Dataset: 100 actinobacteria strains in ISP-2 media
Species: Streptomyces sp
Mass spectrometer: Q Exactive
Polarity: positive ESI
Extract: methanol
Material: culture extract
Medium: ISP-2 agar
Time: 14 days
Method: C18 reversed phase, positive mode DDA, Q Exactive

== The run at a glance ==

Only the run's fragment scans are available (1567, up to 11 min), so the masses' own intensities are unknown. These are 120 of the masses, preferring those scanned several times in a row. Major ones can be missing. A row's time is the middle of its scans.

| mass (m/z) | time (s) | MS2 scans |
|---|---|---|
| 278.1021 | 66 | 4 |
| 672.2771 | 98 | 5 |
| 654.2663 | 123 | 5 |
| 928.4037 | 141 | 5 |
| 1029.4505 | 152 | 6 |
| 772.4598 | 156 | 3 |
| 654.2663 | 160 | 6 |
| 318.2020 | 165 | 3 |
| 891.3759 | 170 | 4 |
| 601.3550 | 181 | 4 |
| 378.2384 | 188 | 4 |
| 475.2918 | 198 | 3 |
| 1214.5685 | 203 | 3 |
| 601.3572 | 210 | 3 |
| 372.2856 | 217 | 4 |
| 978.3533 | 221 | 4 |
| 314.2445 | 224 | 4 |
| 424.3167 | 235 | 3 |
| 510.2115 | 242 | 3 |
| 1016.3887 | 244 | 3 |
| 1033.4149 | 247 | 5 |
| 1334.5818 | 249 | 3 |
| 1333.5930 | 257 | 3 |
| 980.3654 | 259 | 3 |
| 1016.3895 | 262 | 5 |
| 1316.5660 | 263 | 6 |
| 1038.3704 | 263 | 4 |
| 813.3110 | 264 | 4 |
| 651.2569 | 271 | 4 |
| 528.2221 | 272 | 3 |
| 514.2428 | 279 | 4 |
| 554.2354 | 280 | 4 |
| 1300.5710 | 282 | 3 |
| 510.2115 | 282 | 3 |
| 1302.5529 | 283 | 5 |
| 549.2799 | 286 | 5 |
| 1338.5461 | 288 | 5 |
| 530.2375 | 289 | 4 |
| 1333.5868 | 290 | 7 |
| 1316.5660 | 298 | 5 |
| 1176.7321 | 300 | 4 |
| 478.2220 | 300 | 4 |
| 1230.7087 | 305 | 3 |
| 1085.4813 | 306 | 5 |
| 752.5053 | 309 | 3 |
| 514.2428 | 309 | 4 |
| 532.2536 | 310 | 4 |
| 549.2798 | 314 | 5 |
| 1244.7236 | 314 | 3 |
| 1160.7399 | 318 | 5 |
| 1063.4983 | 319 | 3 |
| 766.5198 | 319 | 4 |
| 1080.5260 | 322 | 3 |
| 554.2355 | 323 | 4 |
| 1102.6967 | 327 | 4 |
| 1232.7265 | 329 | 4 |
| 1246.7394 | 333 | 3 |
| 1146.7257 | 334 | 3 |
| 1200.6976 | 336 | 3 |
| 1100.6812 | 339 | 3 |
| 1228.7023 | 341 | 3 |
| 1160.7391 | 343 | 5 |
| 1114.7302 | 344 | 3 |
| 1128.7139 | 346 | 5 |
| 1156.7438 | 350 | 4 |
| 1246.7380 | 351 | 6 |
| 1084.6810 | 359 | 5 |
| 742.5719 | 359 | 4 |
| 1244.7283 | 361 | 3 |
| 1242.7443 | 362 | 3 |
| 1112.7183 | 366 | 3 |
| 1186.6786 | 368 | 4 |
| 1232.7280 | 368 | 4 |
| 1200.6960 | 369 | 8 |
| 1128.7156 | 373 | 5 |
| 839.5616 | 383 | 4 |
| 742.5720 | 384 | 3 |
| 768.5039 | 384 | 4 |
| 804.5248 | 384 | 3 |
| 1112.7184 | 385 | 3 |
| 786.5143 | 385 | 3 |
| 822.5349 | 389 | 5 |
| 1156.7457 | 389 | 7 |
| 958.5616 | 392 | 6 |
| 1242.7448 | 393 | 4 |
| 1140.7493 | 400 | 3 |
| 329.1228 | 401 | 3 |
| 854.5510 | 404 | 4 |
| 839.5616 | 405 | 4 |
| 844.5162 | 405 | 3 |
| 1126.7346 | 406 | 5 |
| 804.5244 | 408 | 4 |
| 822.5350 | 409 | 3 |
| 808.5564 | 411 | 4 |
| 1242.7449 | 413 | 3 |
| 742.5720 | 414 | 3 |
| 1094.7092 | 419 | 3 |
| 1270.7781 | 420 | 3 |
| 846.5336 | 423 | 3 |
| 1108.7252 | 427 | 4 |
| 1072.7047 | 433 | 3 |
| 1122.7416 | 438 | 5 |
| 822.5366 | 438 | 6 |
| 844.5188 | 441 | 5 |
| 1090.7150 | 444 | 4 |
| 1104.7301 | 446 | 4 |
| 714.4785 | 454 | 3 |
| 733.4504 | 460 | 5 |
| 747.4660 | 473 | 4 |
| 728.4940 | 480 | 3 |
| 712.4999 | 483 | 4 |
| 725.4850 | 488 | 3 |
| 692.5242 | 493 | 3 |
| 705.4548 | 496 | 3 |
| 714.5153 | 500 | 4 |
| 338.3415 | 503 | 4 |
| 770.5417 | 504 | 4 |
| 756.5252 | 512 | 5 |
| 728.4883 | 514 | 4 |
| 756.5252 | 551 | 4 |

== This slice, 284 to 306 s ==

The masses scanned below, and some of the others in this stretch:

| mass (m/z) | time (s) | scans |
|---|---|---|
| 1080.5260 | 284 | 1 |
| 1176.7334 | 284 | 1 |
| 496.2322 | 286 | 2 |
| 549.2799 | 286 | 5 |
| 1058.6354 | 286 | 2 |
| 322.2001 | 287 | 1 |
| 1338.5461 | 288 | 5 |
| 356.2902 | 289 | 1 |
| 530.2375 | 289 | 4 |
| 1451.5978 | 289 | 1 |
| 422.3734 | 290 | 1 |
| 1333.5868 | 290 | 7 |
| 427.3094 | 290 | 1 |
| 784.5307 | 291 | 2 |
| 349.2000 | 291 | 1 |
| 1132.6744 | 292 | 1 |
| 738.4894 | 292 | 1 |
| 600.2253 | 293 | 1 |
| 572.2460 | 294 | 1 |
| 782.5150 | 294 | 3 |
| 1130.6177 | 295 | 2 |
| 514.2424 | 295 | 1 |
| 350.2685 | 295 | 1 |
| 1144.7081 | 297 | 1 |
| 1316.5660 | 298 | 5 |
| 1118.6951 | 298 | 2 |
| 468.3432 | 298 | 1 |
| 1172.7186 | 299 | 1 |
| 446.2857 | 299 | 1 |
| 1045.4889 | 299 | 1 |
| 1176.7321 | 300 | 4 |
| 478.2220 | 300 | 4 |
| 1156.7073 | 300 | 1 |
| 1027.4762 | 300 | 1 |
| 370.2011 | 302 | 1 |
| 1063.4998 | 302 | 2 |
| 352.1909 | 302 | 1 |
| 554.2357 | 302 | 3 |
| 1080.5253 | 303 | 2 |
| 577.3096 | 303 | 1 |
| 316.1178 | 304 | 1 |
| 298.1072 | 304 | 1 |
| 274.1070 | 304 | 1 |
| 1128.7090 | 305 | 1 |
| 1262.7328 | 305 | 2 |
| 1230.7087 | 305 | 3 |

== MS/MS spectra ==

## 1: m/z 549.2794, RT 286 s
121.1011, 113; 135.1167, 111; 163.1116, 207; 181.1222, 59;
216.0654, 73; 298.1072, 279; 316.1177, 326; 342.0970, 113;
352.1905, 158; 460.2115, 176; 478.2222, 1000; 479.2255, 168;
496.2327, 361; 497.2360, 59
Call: Ion C28H41N2O9+, likely [M+NH4]+ of C28H37NO9; structure open.
Peak formulas, by exact mass:
- 121.1011 C9H13+
- 135.1167 C10H15+
- 163.1116 C11H15O+
- 181.1222 C11H17O2+
- 216.0654 C12H10NO3+
- 298.1072 C17H16NO4+
- 316.1177 C17H18NO5+
- 352.1905 C22H26NO3+
- 460.2115 C28H30NO5+
- 478.2222 C28H32NO6+
- 496.2327 C28H34NO7+ (loss of 2 H2O + NH3)

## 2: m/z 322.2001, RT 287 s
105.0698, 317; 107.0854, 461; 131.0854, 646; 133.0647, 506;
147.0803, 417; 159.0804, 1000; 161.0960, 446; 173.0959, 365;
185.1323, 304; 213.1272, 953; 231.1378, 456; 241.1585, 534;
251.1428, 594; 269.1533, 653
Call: Ion formula probably C18H28NO4+. A better scan would help confirm this.
Peak formulas, by exact mass:
- 105.0698 C8H9+
- 107.0854 C8H11+
- 131.0854 C10H11+
- 133.0647 C9H9O+
- 147.0803 C10H11O+
- 159.0804 C11H11O+
- 161.0960 C11H13O+
- 173.0959 C12H13O+
- 185.1323 C14H17+
- 213.1272 C15H17O+
- 231.1378 C15H19O2+ (loss of C3H9NO2)
- 241.1585 C17H21O+
- 251.1428 C18H19O+
- 269.1533 C18H21O2+ (loss of 2 H2O + NH3)

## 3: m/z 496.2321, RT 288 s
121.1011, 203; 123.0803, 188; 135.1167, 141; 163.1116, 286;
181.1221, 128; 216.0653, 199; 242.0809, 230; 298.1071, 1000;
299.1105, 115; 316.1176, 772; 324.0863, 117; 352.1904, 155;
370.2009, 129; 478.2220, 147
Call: Ion C28H34NO7+, likely [M+H]+ of C28H33NO7; structure open.
Peak formulas, by exact mass:
- 121.1011 C9H13+
- 123.0803 C8H11O+
- 135.1167 C10H15+
- 163.1116 C11H15O+
- 181.1221 C11H17O2+
- 216.0653 C12H10NO3+
- 242.0809 C14H12NO3+
- 298.1071 C17H16NO4+
- 316.1176 C17H18NO5+
- 324.0863 C18H14NO5+
- 352.1904 C22H26NO3+
- 370.2009 C22H28NO4+
- 478.2220 C28H32NO6+ (loss of H2O)
Ranked candidates:
- CCC1C=CC(O)C(C)OC(=O)C(C)=CCC(=O)Nc2cc(O)cc3c2OC(=CC(=O)CC1)C(C)=C3 as [M+H]+ (in silico) (0.07)
- CCC1C=CC(O)C(C)OC(=O)C(C)=CCC(=O)Nc2cc(O)cc3c2OC2(CC1)CC(=O)C(C)C3O2 as [M+H-H2O]+ (0.06)
- CCC1C=CC(C(C)O)OC(=O)C(C)=CCC(=O)Nc2cc(O)cc3c2OC2(CC1)CC(=O)C(C)C3O2 as [M+H-H2O]+ (0.04)
- other (0.83)

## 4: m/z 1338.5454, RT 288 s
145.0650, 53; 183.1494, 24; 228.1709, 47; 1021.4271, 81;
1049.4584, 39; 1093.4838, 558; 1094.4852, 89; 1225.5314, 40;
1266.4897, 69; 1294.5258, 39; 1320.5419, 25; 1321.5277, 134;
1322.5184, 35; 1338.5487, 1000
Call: Ion formula probably C62H81N11NaO21+. This ion alone may not settle the call.
Peak formulas, by exact mass:
- 145.0650 C10H9O+
- 183.1494 C10H19N2O+
- 228.1709 C11H22N3O2+
- 1225.5314 C61H77N8O19+
- 1266.4897 C58H73N11NaO20+ (loss of C4H8O)
- 1320.5419 C62H79N11NaO20+ (loss of H2O)
- 1322.5184 C61H77N11NaO21+ (loss of CH4)
- 1338.5487 precursor

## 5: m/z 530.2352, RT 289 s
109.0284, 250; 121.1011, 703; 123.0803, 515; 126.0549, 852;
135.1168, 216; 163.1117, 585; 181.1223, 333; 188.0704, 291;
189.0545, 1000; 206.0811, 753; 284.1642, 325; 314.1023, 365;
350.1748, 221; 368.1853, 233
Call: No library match. Formula candidates: C26H37NNaO9+, score 0.21. Low-mass fragments fit 163.1117 C11H15O+, 135.1168 C10H15+, 126.0549 C6H8NO2+, 123.0803 C8H11O+, 121.1011 C9H13+, 109.0284 C6H5O2+.

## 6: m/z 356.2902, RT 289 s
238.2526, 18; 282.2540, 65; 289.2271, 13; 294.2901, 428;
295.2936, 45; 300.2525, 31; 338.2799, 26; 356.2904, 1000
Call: Ion C19H38N3O3+, likely [M+H]+ of C19H37N3O3; structure open.
Peak formulas, by exact mass:
- 238.2526 C16H32N+
- 282.2540 C16H32N3O+ (loss of C3H6O2)
- 294.2901 C18H36N3+ (loss of CH2O3)
- 300.2525 C17H34NO3+ (loss of C2H4N2)
- 338.2799 C19H36N3O2+ (loss of H2O)
- 356.2904 precursor

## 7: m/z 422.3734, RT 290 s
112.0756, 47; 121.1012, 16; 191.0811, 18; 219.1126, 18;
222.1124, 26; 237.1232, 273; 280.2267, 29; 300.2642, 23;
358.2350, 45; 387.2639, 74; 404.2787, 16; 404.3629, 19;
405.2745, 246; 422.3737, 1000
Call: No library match. No formula scored well. Low-mass fragments fit 121.1012 C9H13+, 112.0756 C6H10NO+.

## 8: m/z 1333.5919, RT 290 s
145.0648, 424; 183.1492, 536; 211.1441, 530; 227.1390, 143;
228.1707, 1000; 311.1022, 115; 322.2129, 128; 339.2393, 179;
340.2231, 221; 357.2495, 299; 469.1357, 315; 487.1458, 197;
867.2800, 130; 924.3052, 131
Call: Ion formula probably C62H85N12O21+. This ion alone may not settle the call.
Peak formulas, by exact mass:
- 145.0648 C10H9O+
- 183.1492 C10H19N2O+
- 211.1441 C11H19N2O2+
- 227.1390 C11H19N2O3+
- 228.1707 C11H22N3O2+
- 322.2129 C17H28N3O3+
- 339.2393 C17H31N4O3+
- 357.2495 C17H33N4O4+

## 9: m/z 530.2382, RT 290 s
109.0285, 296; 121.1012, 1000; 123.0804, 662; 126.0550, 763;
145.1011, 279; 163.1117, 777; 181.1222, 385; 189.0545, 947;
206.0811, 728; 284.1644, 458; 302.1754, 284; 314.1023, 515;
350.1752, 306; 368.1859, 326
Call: Ion C28H36NO9+, likely [M+H]+ of C28H35NO9; structure open.
Peak formulas, by exact mass:
- 109.0285 C6H5O2+
- 121.1012 C9H13+
- 123.0804 C8H11O+
- 126.0550 C6H8NO2+
- 145.1011 C11H13+
- 163.1117 C11H15O+
- 181.1222 C11H17O2+
- 189.0545 C11H9O3+
- 206.0811 C11H12NO3+
- 284.1644 C18H22NO2+
- 302.1754 C18H24NO3+
- 314.1023 C17H16NO5+
- 350.1752 C22H24NO3+
- 368.1859 C22H26NO4+

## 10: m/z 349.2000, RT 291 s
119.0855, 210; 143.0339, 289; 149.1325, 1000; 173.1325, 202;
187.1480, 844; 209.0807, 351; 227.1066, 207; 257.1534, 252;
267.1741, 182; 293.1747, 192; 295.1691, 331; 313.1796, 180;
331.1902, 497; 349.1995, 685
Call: The ion is C20H29O5+.
Peak formulas, by exact mass:
- 119.0855 C9H11+
- 143.0339 C6H7O4+
- 149.1325 C11H17+
- 173.1325 C13H17+
- 187.1480 C14H19+
- 209.0807 C11H13O4+
- 257.1534 C17H21O2+ (loss of C3H8O3)
- 267.1741 C19H23O+
- 293.1747 C17H25O4+ (loss of C3H4O)
- 295.1691 C20H23O2+ (loss of 3 H2O)
- 313.1796 C20H25O3+ (loss of 2 H2O)
- 331.1902 C20H27O4+ (loss of H2O)
- 349.1995 precursor

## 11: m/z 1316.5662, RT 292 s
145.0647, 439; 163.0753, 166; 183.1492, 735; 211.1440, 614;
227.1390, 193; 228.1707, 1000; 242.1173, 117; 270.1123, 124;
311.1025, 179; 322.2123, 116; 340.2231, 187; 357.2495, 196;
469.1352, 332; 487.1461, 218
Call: Ion C62H82N11O21+, likely [M+H]+ of C62H81N11O21; structure open.
Peak formulas, by exact mass:
- 145.0647 C10H9O+
- 163.0753 C10H11O2+
- 183.1492 C10H19N2O+
- 211.1440 C11H19N2O2+
- 227.1390 C11H19N2O3+
- 228.1707 C11H22N3O2+
- 242.1173 C15H16NO2+
- 270.1123 C16H16NO3+
- 322.2123 C17H28N3O3+
- 357.2495 C17H33N4O4+

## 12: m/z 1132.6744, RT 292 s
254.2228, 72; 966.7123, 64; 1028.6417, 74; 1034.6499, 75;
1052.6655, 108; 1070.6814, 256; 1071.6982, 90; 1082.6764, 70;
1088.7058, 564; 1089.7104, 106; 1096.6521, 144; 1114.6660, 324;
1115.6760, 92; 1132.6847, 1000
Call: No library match. No formula scored well. Neutral losses: H2O to 1114.6660, 2 H2O to 1096.6521.

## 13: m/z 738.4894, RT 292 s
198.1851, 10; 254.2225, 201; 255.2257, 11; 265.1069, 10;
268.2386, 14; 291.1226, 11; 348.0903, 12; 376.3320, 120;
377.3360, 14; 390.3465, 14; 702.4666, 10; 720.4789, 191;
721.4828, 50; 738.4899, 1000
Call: C41H62F2N7O3+ fits the precursor's mass; [M+H]+ of C41H61F2N7O3. Structure not assigned.
Peak formulas, by exact mass:
- 198.1851 C12H24NO+
- 254.2225 C14H28N3O+
- 268.2386 C15H30N3O+
- 348.0903 C15H12F2N5O3+
- 702.4666 C41H58F2N7O+ (loss of 2 H2O)
- 720.4789 C41H60F2N7O2+ (loss of H2O)
- 738.4899 precursor

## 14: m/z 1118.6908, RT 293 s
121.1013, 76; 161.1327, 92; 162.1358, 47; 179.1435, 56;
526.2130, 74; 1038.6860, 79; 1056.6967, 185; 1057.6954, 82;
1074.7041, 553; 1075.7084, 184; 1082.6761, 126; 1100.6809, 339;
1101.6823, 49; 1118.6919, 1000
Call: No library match. No formula scored well. Neutral losses: H2O to 1100.6809. Low-mass fragments fit 161.1327 C12H17+, 121.1013 C9H13+.

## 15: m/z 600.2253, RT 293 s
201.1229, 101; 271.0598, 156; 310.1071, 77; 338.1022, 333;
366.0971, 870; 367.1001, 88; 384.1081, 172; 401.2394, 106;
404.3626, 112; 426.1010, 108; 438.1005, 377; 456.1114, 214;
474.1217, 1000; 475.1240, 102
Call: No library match. Formula candidates: C31H38NO9S+, score 0.27.

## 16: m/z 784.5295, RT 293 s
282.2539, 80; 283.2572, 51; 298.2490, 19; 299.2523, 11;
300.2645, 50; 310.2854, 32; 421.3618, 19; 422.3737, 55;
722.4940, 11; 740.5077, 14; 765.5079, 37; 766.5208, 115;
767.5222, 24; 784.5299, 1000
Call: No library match. No formula scored well. Neutral losses: H2O to 766.5208.

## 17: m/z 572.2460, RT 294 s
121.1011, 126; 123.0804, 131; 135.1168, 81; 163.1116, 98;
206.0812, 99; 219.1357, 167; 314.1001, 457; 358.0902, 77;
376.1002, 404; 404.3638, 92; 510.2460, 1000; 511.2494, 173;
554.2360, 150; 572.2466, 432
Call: The ion is C28H39NNaO10+. This ion alone may not settle the call.
Peak formulas, by exact mass:
- 121.1011 C9H13+
- 123.0804 C8H11O+
- 135.1168 C10H15+
- 163.1116 C11H15O+
- 206.0812 C11H12NO3+
- 219.1357 C12H20NaO2+
- 314.1001 C15H17NNaO5+
- 358.0902 C16H17NNaO7+
- 376.1002 C16H19NNaO8+
- 510.2460 C27H37NNaO7+ (loss of CH2O3)
- 554.2360 C28H37NNaO9+ (loss of H2O)
- 572.2466 precursor

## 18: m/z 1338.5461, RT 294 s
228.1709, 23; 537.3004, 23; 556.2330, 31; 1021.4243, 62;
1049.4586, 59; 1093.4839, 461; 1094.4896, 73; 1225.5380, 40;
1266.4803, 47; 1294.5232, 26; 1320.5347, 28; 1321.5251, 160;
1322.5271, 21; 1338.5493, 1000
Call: Ion formula probably C62H81N11NaO21+. This ion alone may not settle the call.
Peak formulas, by exact mass:
- 228.1709 C11H22N3O2+
- 1266.4803 C59H73N9NaO21+ (loss of C3H8N2)
- 1320.5347 C62H79N11NaO20+ (loss of H2O)
- 1321.5251 C62H78N10NaO21+ (loss of NH3)
- 1338.5493 precursor

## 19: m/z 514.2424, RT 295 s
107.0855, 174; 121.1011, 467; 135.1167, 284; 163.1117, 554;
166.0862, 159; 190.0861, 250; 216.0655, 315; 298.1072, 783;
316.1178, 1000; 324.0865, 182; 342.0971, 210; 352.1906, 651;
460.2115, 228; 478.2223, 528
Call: Ion C28H36NO8+, likely [M+H]+ of C28H35NO8; structure open.
Peak formulas, by exact mass:
- 107.0855 C8H11+
- 121.1011 C9H13+
- 135.1167 C10H15+
- 163.1117 C11H15O+
- 166.0862 C9H12NO2+
- 190.0861 C11H12NO2+
- 216.0655 C12H10NO3+
- 298.1072 C17H16NO4+
- 316.1178 C17H18NO5+
- 324.0865 C18H14NO5+
- 342.0971 C18H16NO6+
- 352.1906 C22H26NO3+
- 460.2115 C28H30NO5+ (loss of 3 H2O)
- 478.2223 C28H32NO6+ (loss of 2 H2O)
Ranked candidates for C28H35NO8 [M+H]+:
- CCC1C=CC(O)C(C)OC(=O)C(C)=CCC(=O)Nc2cc(O)cc3c2OC2(CC1)CC(=O)C(C)C3O2 (0.10)
- CCC1C=CC(C(C)O)OC(=O)C(C)=CCC(=O)Nc2cc(O)cc3c2OC2(CC1)CC(=O)C(C)C3O2 (0.04)
- other (0.86)

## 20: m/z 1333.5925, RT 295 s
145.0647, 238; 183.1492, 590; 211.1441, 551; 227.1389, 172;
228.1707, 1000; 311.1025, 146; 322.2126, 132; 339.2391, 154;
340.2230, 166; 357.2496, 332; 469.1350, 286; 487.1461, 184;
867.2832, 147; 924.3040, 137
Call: Ion formula probably C62H85N12O21+. This ion alone may not settle the call.
Peak formulas, by exact mass:
- 145.0647 C10H9O+
- 183.1492 C10H19N2O+
- 211.1441 C11H19N2O2+
- 227.1389 C11H19N2O3+
- 228.1707 C11H22N3O2+
- 322.2126 C17H28N3O3+
- 339.2391 C17H31N4O3+
- 340.2230 C17H30N3O4+

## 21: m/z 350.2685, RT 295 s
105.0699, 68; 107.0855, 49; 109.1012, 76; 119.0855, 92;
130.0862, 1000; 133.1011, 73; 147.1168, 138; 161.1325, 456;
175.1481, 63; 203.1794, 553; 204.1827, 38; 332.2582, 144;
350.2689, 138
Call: The ion is C21H36NO3+.
Peak formulas, by exact mass:
- 105.0699 C8H9+
- 107.0855 C8H11+
- 109.1012 C8H13+
- 119.0855 C9H11+
- 130.0862 C6H12NO2+
- 133.1011 C10H13+
- 147.1168 C11H15+
- 161.1325 C12H17+
- 175.1481 C13H19+
- 203.1794 C15H23+
- 332.2582 C21H34NO2+ (loss of H2O)
- 350.2689 precursor

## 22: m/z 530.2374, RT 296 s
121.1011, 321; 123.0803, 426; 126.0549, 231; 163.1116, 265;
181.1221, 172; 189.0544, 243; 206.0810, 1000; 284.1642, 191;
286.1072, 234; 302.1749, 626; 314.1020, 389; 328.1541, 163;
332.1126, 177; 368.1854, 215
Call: Ion C28H36NO9+, likely [M+H]+ of C28H35NO9; structure open.
Peak formulas, by exact mass:
- 121.1011 C9H13+
- 123.0803 C8H11O+
- 126.0549 C6H8NO2+
- 163.1116 C11H15O+
- 181.1221 C11H17O2+
- 189.0544 C11H9O3+
- 206.0810 C11H12NO3+
- 284.1642 C18H22NO2+
- 286.1072 C16H16NO4+
- 302.1749 C18H24NO3+
- 314.1020 C17H16NO5+
- 328.1541 C19H22NO4+
- 332.1126 C17H18NO6+
- 368.1854 C22H26NO4+

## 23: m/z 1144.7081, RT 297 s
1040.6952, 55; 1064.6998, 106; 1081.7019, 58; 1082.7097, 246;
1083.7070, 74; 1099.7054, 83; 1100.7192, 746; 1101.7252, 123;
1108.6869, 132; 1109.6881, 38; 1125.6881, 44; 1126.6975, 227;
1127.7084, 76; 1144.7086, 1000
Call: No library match. No formula scored well. Neutral losses: H2O to 1126.6975, 2 H2O to 1108.6869, CO2 to 1100.7192.

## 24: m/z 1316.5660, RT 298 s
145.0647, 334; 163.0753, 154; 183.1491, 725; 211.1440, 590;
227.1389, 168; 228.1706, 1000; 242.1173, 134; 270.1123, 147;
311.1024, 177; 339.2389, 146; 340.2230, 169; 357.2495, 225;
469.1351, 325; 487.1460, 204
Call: Ion C62H82N11O21+, likely [M+H]+ of C62H81N11O21; structure open.
Peak formulas, by exact mass:
- 145.0647 C10H9O+
- 163.0753 C10H11O2+
- 183.1491 C10H19N2O+
- 211.1440 C11H19N2O2+
- 227.1389 C11H19N2O3+
- 228.1706 C11H22N3O2+
- 242.1173 C15H16NO2+
- 270.1123 C16H16NO3+
- 339.2389 C17H31N4O3+
- 340.2230 C17H30N3O4+
- 357.2495 C17H33N4O4+

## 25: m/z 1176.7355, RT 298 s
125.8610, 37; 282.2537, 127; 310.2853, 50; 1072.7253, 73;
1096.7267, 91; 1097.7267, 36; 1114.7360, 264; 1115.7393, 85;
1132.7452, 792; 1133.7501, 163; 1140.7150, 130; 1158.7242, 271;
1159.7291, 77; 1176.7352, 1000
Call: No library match. No formula scored well. Neutral losses: H2O to 1158.7242, 2 H2O to 1140.7150, CO2 to 1132.7452.

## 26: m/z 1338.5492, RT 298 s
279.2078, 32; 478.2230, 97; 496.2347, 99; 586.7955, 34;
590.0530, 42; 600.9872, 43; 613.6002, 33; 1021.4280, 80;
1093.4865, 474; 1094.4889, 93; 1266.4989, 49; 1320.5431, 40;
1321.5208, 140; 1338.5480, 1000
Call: Ion C62H81N11NaO21+, likely [M+Na]+ of C62H81N11O21; structure open. This ion alone may not settle the call.
Peak formulas, by exact mass:
- 1321.5208 C62H78N10NaO21+ (loss of NH3)
- 1338.5480 precursor

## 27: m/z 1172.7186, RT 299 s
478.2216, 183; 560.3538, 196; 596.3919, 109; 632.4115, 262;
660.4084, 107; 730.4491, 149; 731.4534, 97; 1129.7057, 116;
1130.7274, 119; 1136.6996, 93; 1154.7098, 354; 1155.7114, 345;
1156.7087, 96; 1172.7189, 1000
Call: Ion formula probably C63H102N3O17+. This ion alone may not settle the call.

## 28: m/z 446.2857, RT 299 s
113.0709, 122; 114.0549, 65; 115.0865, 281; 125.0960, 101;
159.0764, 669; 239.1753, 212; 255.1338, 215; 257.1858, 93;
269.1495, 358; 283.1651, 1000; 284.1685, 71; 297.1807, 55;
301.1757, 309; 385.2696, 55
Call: The ion is C21H40N3O7+.
Peak formulas, by exact mass:
- 113.0709 C5H9N2O+
- 114.0549 C5H8NO2+
- 115.0865 C5H11N2O+
- 125.0960 C8H13O+
- 159.0764 C6H11N2O3+
- 239.1753 C13H23N2O2+
- 255.1338 C12H19N2O4+
- 257.1858 C13H25N2O3+
- 269.1495 C13H21N2O4+
- 283.1651 C14H23N2O4+
- 297.1807 C15H25N2O4+
- 301.1757 C14H25N2O5+
- 385.2696 C20H37N2O5+ (loss of CH3NO2)

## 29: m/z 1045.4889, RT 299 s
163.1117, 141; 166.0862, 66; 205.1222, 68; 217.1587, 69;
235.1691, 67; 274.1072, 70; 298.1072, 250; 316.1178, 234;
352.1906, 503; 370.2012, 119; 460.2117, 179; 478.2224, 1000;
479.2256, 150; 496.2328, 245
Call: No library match. No formula scored well. Low-mass fragments fit 166.0862 C9H12NO2+, 163.1117 C11H15O+.

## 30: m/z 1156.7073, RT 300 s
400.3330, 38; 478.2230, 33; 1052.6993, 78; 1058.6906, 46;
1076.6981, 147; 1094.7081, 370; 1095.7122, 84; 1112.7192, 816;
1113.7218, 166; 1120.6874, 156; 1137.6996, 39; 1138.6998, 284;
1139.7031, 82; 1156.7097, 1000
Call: Ion formula probably C63H100N3O16+. What was isolated is the M+2 isotope of that ion.

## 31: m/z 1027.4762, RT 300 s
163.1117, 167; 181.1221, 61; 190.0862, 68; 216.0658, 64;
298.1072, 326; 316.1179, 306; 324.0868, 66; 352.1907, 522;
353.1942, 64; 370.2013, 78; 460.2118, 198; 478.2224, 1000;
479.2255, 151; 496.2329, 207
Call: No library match. No formula scored well. Low-mass fragments fit 163.1117 C11H15O+.

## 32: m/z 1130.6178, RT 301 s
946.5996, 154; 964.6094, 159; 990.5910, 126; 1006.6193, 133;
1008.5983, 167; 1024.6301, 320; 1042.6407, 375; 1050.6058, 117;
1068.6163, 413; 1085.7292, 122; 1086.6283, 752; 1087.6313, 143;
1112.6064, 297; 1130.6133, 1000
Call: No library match. No formula scored well. Neutral losses: H2O to 1112.6064, CO2 to 1086.6283.

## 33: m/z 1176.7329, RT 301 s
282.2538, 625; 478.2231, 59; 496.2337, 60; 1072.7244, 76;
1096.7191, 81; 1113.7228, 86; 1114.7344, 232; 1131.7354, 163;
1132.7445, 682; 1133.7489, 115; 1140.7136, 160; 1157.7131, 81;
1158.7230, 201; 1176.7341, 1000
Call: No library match. No formula scored well. Neutral losses: H2O to 1158.7230, 2 H2O to 1140.7136, CO2 to 1132.7445.

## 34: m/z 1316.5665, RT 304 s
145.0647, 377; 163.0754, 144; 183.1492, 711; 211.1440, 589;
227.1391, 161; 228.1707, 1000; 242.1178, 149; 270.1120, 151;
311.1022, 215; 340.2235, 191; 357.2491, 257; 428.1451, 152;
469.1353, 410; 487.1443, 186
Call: Ion C62H82N11O21+, likely [M+H]+ of C62H81N11O21; structure open.
Peak formulas, by exact mass:
- 145.0647 C10H9O+
- 163.0754 C10H11O2+
- 183.1492 C10H19N2O+
- 211.1440 C11H19N2O2+
- 227.1391 C11H19N2O3+
- 228.1707 C11H22N3O2+
- 242.1178 C15H16NO2+
- 270.1120 C16H16NO3+
- 357.2491 C17H33N4O4+

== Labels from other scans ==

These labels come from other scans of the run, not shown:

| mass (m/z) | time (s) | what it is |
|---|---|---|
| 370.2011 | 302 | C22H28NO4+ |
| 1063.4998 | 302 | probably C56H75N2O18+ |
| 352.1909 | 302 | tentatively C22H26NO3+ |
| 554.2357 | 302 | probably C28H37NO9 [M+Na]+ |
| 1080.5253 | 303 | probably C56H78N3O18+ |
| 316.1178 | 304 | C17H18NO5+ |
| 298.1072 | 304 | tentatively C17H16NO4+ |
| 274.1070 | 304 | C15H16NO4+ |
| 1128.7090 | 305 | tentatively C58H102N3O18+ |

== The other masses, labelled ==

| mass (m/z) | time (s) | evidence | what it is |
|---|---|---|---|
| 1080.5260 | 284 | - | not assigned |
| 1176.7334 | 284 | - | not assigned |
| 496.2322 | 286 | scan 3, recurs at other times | probably C28H33NO7 [M+H]+ (perhaps background, or a peak's tail) |
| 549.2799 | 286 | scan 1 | probably C28H37NO9 [M+NH4]+ |
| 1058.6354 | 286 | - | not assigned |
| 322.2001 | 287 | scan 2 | tentatively C18H28NO4+ |
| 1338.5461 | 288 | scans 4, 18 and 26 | probably C62H81N11O21 [M+Na]+ |
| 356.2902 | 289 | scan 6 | probably C19H37N3O3 [M+H]+ |
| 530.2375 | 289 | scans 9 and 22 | probably C28H35NO9 [M+H]+ |
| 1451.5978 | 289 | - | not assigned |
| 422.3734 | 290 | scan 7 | not assigned |
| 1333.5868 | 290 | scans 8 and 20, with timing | probably [M+NH4]+ of the molecule that gives 1338.5461 (C62H81N11O21) |
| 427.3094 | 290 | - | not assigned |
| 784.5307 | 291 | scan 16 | not assigned |
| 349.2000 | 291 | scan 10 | C20H29O5+ |
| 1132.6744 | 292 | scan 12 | not assigned |
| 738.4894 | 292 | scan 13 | probably C41H61F2N7O3 [M+H]+ |
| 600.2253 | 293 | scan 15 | not assigned |
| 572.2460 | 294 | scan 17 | probably C28H39NNaO10+ |
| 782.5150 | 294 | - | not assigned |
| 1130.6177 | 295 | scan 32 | not assigned |
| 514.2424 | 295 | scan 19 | probably C28H35NO8 [M+H]+ |
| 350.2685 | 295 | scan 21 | C21H36NO3+ |
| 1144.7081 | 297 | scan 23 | not assigned |
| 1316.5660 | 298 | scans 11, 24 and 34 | probably C62H81N11O21 [M+H]+ |
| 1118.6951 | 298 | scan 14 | not assigned |
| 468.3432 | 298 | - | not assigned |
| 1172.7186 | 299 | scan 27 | tentatively C63H102N3O17+ |
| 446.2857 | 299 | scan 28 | C21H40N3O7+ |
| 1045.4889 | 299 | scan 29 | not assigned |
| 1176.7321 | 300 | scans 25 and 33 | not assigned |
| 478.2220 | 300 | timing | probably [M+H-2H2O]+ of the molecule that gives 514.2424 (C28H35NO8) |
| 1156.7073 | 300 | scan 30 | perhaps an isotope peak of C63H100N3O16+ |
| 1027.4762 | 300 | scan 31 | not assigned |
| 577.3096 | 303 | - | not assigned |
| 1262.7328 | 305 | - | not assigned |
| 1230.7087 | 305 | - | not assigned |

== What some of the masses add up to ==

- At 288 s, 2 masses probably come from one molecule, C62H81N11O21: 1338.5461 [M+Na]+ and 1333.5868 [M+NH4]+.
- At 295 s, 2 masses probably come from one molecule, C28H35NO8: 514.2424 [M+H]+ and 478.2220 [M+H-2H2O]+.